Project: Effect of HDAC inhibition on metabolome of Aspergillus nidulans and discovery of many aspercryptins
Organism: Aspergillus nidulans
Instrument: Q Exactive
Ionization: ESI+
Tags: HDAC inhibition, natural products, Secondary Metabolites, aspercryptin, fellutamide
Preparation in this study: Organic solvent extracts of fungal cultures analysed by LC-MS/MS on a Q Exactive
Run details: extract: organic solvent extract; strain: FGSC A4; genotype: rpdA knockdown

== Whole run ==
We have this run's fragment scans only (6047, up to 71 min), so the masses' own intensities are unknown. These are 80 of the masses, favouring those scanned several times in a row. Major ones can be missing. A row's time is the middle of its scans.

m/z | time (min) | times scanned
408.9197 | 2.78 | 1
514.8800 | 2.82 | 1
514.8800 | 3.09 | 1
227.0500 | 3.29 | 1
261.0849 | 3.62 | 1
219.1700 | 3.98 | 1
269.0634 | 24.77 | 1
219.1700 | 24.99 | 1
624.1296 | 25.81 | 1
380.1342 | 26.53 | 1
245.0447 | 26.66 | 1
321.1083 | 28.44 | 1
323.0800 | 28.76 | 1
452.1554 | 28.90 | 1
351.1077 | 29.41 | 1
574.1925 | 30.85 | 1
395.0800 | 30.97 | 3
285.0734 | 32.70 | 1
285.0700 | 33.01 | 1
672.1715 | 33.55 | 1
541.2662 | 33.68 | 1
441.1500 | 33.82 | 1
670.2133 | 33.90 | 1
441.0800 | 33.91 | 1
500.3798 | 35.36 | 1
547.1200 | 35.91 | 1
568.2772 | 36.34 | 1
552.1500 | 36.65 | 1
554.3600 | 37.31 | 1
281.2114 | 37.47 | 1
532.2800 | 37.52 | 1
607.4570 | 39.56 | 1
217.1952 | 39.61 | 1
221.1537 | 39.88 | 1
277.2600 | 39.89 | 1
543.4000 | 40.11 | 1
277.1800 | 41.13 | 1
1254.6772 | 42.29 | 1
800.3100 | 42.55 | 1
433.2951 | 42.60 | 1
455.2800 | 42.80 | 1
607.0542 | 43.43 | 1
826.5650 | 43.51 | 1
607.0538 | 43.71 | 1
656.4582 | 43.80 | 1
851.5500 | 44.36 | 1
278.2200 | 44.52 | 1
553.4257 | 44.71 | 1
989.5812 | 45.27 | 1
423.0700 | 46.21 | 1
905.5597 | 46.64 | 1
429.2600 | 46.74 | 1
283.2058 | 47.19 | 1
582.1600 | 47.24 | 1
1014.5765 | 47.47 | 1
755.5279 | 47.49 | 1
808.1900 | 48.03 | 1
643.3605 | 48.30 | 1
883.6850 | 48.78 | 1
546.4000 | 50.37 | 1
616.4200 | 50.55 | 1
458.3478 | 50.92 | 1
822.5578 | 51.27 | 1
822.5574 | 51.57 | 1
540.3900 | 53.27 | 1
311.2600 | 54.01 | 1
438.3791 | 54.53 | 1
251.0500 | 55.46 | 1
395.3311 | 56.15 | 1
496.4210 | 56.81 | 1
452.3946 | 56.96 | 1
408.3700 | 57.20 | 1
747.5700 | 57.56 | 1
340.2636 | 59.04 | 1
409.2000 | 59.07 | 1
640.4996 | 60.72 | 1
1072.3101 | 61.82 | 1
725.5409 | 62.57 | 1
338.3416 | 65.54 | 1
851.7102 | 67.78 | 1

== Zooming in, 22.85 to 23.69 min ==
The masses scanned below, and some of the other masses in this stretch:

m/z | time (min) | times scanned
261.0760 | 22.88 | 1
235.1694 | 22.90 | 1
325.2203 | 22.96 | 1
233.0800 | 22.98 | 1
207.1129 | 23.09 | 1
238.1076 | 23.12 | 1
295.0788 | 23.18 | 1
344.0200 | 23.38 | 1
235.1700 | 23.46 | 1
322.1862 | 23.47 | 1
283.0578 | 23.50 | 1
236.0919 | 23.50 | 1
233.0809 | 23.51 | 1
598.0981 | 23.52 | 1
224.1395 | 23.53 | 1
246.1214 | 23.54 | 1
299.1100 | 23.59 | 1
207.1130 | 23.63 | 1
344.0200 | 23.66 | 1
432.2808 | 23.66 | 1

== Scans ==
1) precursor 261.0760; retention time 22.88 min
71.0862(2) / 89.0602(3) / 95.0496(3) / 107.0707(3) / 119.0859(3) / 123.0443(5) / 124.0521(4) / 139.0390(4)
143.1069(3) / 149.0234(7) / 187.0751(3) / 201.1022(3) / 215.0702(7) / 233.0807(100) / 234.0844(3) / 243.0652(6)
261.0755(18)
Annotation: Ion formula C14H13O5+; adduct and structure open. (p = 1.00).
Peak formulas, by exact mass: 123.0443 = C7H7O2+ | 149.0234 = C8H5O3+ | 215.0702 = C13H11O3+ (loss of CH2O2) | 233.0807 = C13H13O4+ (loss of CO) | 243.0652 = C14H11O4+ (loss of H2O) | 261.0755 = precursor

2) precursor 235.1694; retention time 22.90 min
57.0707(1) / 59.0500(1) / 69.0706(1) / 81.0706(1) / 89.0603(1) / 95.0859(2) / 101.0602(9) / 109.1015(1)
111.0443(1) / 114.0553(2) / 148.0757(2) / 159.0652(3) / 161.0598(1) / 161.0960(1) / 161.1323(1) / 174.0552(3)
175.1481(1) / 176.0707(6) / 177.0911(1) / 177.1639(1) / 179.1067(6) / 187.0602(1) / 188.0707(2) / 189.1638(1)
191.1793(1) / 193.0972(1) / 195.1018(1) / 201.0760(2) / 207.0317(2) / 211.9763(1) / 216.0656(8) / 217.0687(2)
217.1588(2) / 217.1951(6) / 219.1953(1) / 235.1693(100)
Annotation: Ion formula C15H23O2+; adduct and structure open. A better scan would help confirm this.

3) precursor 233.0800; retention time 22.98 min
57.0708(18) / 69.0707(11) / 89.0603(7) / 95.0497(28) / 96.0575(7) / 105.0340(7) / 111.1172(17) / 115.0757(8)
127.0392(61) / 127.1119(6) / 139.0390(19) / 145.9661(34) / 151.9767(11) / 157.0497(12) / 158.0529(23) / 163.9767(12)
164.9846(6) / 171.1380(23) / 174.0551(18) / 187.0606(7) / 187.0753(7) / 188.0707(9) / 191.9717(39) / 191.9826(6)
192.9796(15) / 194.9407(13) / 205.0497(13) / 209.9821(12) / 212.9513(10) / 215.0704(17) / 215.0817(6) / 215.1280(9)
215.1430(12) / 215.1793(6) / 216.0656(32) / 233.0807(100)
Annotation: Ion formula C13H13O4+; adduct and structure open.

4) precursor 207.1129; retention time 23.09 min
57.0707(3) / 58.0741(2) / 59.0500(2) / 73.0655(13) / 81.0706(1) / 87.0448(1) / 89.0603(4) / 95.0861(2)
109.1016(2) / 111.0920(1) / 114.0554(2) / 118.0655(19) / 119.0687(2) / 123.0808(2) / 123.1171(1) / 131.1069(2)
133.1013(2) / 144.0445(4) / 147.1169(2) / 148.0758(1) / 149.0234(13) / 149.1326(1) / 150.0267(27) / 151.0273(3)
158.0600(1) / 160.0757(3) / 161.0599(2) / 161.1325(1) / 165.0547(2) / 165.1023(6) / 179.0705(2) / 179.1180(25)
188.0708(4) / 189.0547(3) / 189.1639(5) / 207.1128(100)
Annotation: Tentative composition C11H15N2O2+. (p = 0.82).
Peak formulas, by exact mass: 57.0707 = C4H9+ | 59.0500 = C3H7O+ | 73.0655 = C4H9O+ | 81.0706 = C6H9+ | 87.0448 = C4H7O2+ | 95.0861 = C7H11+ | 109.1016 = C8H13+ (loss of C3H2N2O2) | 111.0920 = C6H11N2+ (loss of C5H4O2) | 114.0554 = C5H8NO2+ (loss of C6H7N) | 118.0655 = C8H8N+ (loss of C3H7NO2) | 123.0808 = C8H11O+ (loss of C3H4N2O) | 123.1171 = C9H15+ (loss of C2N2O2) | 133.1013 = C10H13+ (loss of CH2N2O2) | 144.0445 = C9H6NO+ | 148.0758 = C9H10NO+ (loss of C2H5NO) | 158.0600 = C10H8NO+ | 160.0757 = C10H10NO+ (loss of CH5NO) | 161.0599 = C10H9O2+ (loss of CH6N2) | 165.1023 = C9H13N2O+ (loss of C2H2O) | 179.1180 = C10H15N2O+ (loss of CO) | 207.1128 = precursor

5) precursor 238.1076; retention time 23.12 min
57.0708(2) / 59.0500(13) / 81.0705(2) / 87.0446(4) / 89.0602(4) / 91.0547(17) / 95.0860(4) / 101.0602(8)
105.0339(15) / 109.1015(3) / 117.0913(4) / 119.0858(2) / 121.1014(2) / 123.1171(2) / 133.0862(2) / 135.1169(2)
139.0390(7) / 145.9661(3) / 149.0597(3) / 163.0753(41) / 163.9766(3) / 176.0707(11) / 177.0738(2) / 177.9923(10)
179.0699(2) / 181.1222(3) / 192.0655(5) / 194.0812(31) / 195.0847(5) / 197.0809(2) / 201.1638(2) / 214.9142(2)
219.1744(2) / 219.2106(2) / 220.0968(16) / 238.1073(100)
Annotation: Ion formula C12H16NO4+; adduct and structure open. (p = 1.00).
Peak formulas, by exact mass: 57.0708 = C4H9+ | 59.0500 = C3H7O+ | 81.0705 = C6H9+ | 87.0446 = C4H7O2+ | 89.0602 = C4H9O2+ | 91.0547 = C7H7+ | 95.0860 = C7H11+ | 101.0602 = C5H9O2+ | 105.0339 = C7H5O+ | 109.1015 = C8H13+ | 117.0913 = C6H13O2+ | 119.0858 = C9H11+ | 121.1014 = C9H13+ | 123.1171 = C9H15+ | 133.0862 = C6H13O3+ | 135.1169 = C10H15+ | 139.0390 = C7H7O3+ (loss of C5H9NO) | 149.0597 = C9H9O2+ (loss of C3H7NO2) | 163.0753 = C10H11O2+ (loss of C2H5NO2) | 176.0707 = C10H10NO2+ (loss of C2H6O2) | 179.0699 = C10H11O3+ (loss of C2H5NO) | 192.0655 = C10H10NO3+ (loss of C2H6O) | 194.0812 = C10H12NO3+ (loss of C2H4O) | 197.0809 = C10H13O4+ (loss of C2H3N) | 220.0968 = C12H14NO3+ (loss of H2O) | 238.1073 = precursor

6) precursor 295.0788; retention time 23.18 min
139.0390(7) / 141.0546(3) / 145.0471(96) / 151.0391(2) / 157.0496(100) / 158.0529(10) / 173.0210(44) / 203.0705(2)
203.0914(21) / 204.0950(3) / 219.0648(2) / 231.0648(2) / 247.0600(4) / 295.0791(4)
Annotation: [M+Na]+ of C12H16O7: 2,3,4-trihydroxybutyl 2,4-dihydroxy-6-methylbenzoate, Cc1cc(O)cc(O)c1C(=O)OCC(O)C(O)CO, or an isomer much like it. (p = 0.90).
Peak formulas, by exact mass: 139.0390 = C7H7O3+ | 145.0471 = C4H10NaO4+ | 157.0496 = C7H9O4+ | 173.0210 = C8H6NaO3+ | 203.0914 = C9H15O5+ (loss of C3HNaO2) | 295.0791 = precursor
Structure candidates for C12H16O7 [M+Na]+, most likely first: 2,3,4-trihydroxybutyl 2,4-dihydroxy-6-methylbenzoate, Cc1cc(O)cc(O)c1C(=O)OCC(O)C(O)CO (0.38) | Roccellatol, Cc1cc(O)c(C(=O)OCC(O)C(O)CO)c(O)c1 (0.09) | something else (0.53)

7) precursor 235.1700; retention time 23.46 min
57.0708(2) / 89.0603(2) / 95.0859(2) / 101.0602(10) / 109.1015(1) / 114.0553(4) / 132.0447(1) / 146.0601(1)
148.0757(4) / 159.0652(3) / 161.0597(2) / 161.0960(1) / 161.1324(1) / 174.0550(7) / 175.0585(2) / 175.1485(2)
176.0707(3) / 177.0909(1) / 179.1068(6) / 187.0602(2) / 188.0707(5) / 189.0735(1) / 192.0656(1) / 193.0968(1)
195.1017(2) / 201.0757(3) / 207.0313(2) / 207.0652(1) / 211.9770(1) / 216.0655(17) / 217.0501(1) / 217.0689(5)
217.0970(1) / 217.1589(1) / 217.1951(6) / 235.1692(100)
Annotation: Tentative composition C15H23O2+. A better scan would help confirm this.

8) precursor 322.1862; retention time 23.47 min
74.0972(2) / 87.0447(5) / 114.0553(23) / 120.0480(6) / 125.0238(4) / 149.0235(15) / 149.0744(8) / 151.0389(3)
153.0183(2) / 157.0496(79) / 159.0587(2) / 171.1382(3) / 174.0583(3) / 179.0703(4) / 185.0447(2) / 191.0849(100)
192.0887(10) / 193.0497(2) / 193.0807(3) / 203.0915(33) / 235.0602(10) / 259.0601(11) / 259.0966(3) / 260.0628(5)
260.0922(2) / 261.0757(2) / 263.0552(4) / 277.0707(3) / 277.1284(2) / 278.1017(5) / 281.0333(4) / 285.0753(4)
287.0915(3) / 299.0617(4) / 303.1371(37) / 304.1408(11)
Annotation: Ion formula C14H28NO7+; adduct and structure open. Much of the strong signal is not assigned to this ion.

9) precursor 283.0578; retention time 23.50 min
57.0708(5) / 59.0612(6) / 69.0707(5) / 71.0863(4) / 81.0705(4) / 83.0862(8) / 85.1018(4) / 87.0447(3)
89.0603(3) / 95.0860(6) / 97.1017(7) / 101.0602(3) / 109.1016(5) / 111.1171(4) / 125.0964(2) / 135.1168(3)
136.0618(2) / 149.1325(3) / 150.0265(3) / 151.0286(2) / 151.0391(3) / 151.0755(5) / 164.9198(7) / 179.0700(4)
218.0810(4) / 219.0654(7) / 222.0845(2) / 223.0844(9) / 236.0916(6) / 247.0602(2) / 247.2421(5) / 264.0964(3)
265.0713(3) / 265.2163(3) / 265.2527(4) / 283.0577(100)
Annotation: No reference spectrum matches. Formula: undetermined. By mass alone: 151.0391 C8H7O3+, 125.0964 C8H13O+, 101.0602 C5H9O2+, 97.1017 C7H13+, 95.0860 C7H11+, 89.0603 C4H9O2+, 87.0447 C4H7O2+, 85.1018 C6H13+, 83.0862 C6H11+, 81.0705 C6H9+, 71.0863 C5H11+, 69.0707 C5H9+. Often a marker: 89.0603 (polyethylene glycol unit); isomers are possible.

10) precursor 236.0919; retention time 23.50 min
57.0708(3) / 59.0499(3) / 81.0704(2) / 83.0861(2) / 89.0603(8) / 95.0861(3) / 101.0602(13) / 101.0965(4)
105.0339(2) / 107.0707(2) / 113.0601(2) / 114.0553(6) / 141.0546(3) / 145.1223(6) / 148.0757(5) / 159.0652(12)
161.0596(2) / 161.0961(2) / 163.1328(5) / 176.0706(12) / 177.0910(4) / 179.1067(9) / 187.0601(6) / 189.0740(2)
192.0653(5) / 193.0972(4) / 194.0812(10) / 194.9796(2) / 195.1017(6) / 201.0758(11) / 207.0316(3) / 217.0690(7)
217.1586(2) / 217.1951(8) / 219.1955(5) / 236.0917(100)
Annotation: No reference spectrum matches. Formula: undetermined. Neutral losses: C2H2O to 194.0812, C2H4O2 to 176.0706, C2H5NO2 to 161.0596. By mass alone: 114.0553 C5H8NO2+, 113.0601 C6H9O2+, 101.0602 C5H9O2+, 95.0861 C7H11+, 89.0603 C4H9O2+, 83.0861 C6H11+, 81.0704 C6H9+. Often a marker: 89.0603 (polyethylene glycol unit); isomers are possible.

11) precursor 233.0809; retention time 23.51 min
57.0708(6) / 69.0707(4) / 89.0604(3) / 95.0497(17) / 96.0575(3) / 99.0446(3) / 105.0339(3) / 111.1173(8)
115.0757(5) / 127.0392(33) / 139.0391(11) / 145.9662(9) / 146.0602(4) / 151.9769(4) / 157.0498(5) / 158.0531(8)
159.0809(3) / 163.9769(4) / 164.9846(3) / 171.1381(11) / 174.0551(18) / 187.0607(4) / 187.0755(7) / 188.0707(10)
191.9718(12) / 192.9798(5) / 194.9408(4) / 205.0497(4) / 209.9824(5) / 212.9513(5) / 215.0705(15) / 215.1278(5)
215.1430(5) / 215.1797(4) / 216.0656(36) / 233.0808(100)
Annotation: Ion formula C13H13O4+; adduct and structure open.

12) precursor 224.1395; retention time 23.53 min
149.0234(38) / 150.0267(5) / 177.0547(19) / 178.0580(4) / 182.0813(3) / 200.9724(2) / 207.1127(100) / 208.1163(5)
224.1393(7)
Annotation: Tentative composition C11H18N3O2+. The call may need more than this one scan. (p = 0.84).
Peak formulas, by exact mass: 207.1127 = C11H15N2O2+ (loss of NH3) | 224.1393 = precursor

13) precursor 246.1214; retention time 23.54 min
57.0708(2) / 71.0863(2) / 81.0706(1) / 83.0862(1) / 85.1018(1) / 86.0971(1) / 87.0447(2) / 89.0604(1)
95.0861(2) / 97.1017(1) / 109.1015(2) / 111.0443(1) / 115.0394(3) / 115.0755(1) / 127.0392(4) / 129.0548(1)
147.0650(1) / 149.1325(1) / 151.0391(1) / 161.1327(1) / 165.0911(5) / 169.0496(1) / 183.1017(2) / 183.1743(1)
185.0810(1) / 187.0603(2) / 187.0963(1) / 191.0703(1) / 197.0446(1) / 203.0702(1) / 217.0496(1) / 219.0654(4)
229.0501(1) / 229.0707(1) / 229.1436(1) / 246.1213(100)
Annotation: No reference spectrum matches. Formula: undetermined. By mass alone: 115.0755 C6H11O2+, 111.0443 C6H7O2+, 109.1015 C8H13+, 97.1017 C7H13+, 95.0861 C7H11+, 89.0604 C4H9O2+, 87.0447 C4H7O2+, 86.0971 C5H12N+, 85.1018 C6H13+, 83.0862 C6H11+, 81.0706 C6H9+, 71.0863 C5H11+. Often a marker: 89.0604 (polyethylene glycol unit); isomers are possible.

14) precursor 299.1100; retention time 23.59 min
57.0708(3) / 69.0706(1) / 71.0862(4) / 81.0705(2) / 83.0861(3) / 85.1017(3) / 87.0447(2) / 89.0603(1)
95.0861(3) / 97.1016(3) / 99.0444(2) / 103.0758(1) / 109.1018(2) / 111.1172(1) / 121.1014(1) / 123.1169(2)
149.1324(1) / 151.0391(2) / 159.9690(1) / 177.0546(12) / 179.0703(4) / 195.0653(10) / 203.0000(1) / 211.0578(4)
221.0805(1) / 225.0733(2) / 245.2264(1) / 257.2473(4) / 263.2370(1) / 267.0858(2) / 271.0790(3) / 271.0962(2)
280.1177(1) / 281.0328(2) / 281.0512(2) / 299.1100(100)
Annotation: Tentatively Triethyl citrate, CCOC(=O)CC(O)(CC(=O)OCC)C(=O)OCC or a related isomer (C12H20O7, [M+Na]+). (p = 0.68).
Peak formulas, by exact mass: 57.0708 = C4H9+ | 69.0706 = C5H9+ | 71.0862 = C5H11+ | 81.0705 = C6H9+ | 83.0861 = C6H11+ | 85.1017 = C6H13+ | 87.0447 = C4H7O2+ | 89.0603 = C4H9O2+ | 95.0861 = C7H11+ | 97.1016 = C7H13+ | 99.0444 = C5H7O2+ | 103.0758 = C5H11O2+ | 109.1018 = C8H13+ | 111.1172 = C8H15+ | 121.1014 = C9H13+ | 123.1169 = C9H15+ | 151.0391 = C8H7O3+ | 177.0546 = C10H9O3+ | 179.0703 = C10H11O3+ | 195.0653 = C10H11O4+ | 211.0578 = C8H12NaO5+ (loss of C4H8O2) | 225.0733 = C9H14NaO5+ (loss of C3H6O2) | 271.0790 = C10H16NaO7+ (loss of C2H4) | 299.1100 = precursor
Structure candidates for C12H20O7 [M+Na]+, most likely first: Triethyl citrate, CCOC(=O)CC(O)(CC(=O)OCC)C(=O)OCC (0.17) | something else (0.83)

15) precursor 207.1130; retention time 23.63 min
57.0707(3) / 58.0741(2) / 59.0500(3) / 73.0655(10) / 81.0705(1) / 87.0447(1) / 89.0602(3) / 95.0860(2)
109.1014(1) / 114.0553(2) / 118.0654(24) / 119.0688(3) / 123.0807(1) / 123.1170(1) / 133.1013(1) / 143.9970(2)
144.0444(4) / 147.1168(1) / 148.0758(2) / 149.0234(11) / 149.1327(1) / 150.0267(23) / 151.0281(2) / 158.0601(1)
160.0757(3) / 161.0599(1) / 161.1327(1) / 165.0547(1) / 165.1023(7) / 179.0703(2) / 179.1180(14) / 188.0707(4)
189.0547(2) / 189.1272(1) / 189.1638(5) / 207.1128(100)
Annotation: Tentative composition C11H15N2O2+. (p = 0.82).
Peak formulas, by exact mass: 57.0707 = C4H9+ | 59.0500 = C3H7O+ | 73.0655 = C4H9O+ | 81.0705 = C6H9+ | 87.0447 = C4H7O2+ | 95.0860 = C7H11+ | 109.1014 = C8H13+ (loss of C3H2N2O2) | 114.0553 = C5H8NO2+ (loss of C6H7N) | 118.0654 = C8H8N+ (loss of C3H7NO2) | 123.0807 = C8H11O+ (loss of C3H4N2O) | 123.1170 = C9H15+ (loss of C2N2O2) | 133.1013 = C10H13+ (loss of CH2N2O2) | 144.0444 = C9H6NO+ | 148.0758 = C9H10NO+ (loss of C2H5NO) | 158.0601 = C10H8NO+ | 160.0757 = C10H10NO+ (loss of CH5NO) | 161.0599 = C10H9O2+ (loss of CH6N2) | 165.1023 = C9H13N2O+ (loss of C2H2O) | 179.1180 = C10H15N2O+ (loss of CO) | 207.1128 = precursor

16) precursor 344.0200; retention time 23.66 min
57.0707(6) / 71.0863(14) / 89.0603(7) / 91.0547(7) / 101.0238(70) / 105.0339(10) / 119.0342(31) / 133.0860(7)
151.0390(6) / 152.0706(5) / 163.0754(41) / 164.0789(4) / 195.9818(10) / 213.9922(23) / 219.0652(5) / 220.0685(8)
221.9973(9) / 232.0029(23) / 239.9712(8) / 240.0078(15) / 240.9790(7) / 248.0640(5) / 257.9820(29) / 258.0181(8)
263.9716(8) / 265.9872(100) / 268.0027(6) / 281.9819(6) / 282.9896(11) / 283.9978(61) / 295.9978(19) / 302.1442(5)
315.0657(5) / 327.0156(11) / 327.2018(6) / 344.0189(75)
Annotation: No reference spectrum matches. Formula: undetermined. By mass alone: 133.0860 C6H13O3+, 119.0342 C4H7O4+, 101.0238 C4H5O3+, 91.0547 C7H7+, 89.0603 C4H9O2+, 71.0863 C5H11+.

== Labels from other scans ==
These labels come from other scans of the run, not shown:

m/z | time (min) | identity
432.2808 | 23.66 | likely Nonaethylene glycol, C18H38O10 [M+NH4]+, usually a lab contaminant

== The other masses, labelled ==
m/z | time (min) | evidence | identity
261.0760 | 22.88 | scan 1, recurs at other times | C14H13O5+ (perhaps background, or a peak's tail)
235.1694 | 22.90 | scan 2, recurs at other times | probably C15H23O2+ (perhaps background, or a peak's tail)
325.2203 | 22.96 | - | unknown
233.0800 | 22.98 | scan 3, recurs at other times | probably C13H13O4+ (perhaps background, or a peak's tail)
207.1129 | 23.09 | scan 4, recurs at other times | tentatively C11H15N2O2+ (perhaps background, or a peak's tail)
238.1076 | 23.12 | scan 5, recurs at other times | C12H16NO4+ (perhaps background, or a peak's tail)
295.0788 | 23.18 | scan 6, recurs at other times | 2,3,4-trihydroxybutyl 2,4-dihydroxy-6-methylbenzoate or an isomer, C12H16O7 [M+Na]+ (perhaps background, or a peak's tail)
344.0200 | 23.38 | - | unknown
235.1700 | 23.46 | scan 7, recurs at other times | tentatively C15H23O2+ (perhaps background, or a peak's tail)
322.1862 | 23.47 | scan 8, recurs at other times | probably C14H28NO7+ (the spectrum may be mixed) (perhaps background, or a peak's tail)
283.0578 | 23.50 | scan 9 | unknown
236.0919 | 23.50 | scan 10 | unknown
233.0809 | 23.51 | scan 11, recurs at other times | probably C13H13O4+ (perhaps background, or a peak's tail)
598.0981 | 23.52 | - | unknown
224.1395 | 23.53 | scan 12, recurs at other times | tentatively C11H18N3O2+ (perhaps background, or a peak's tail)
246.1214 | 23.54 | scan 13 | unknown
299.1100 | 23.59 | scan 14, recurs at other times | tentatively Triethyl citrate or an isomer, C12H20O7 [M+Na]+, usually a lab contaminant (perhaps background, or a peak's tail)
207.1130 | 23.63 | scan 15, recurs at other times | tentatively C11H15N2O2+ (perhaps background, or a peak's tail)
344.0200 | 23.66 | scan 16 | unknown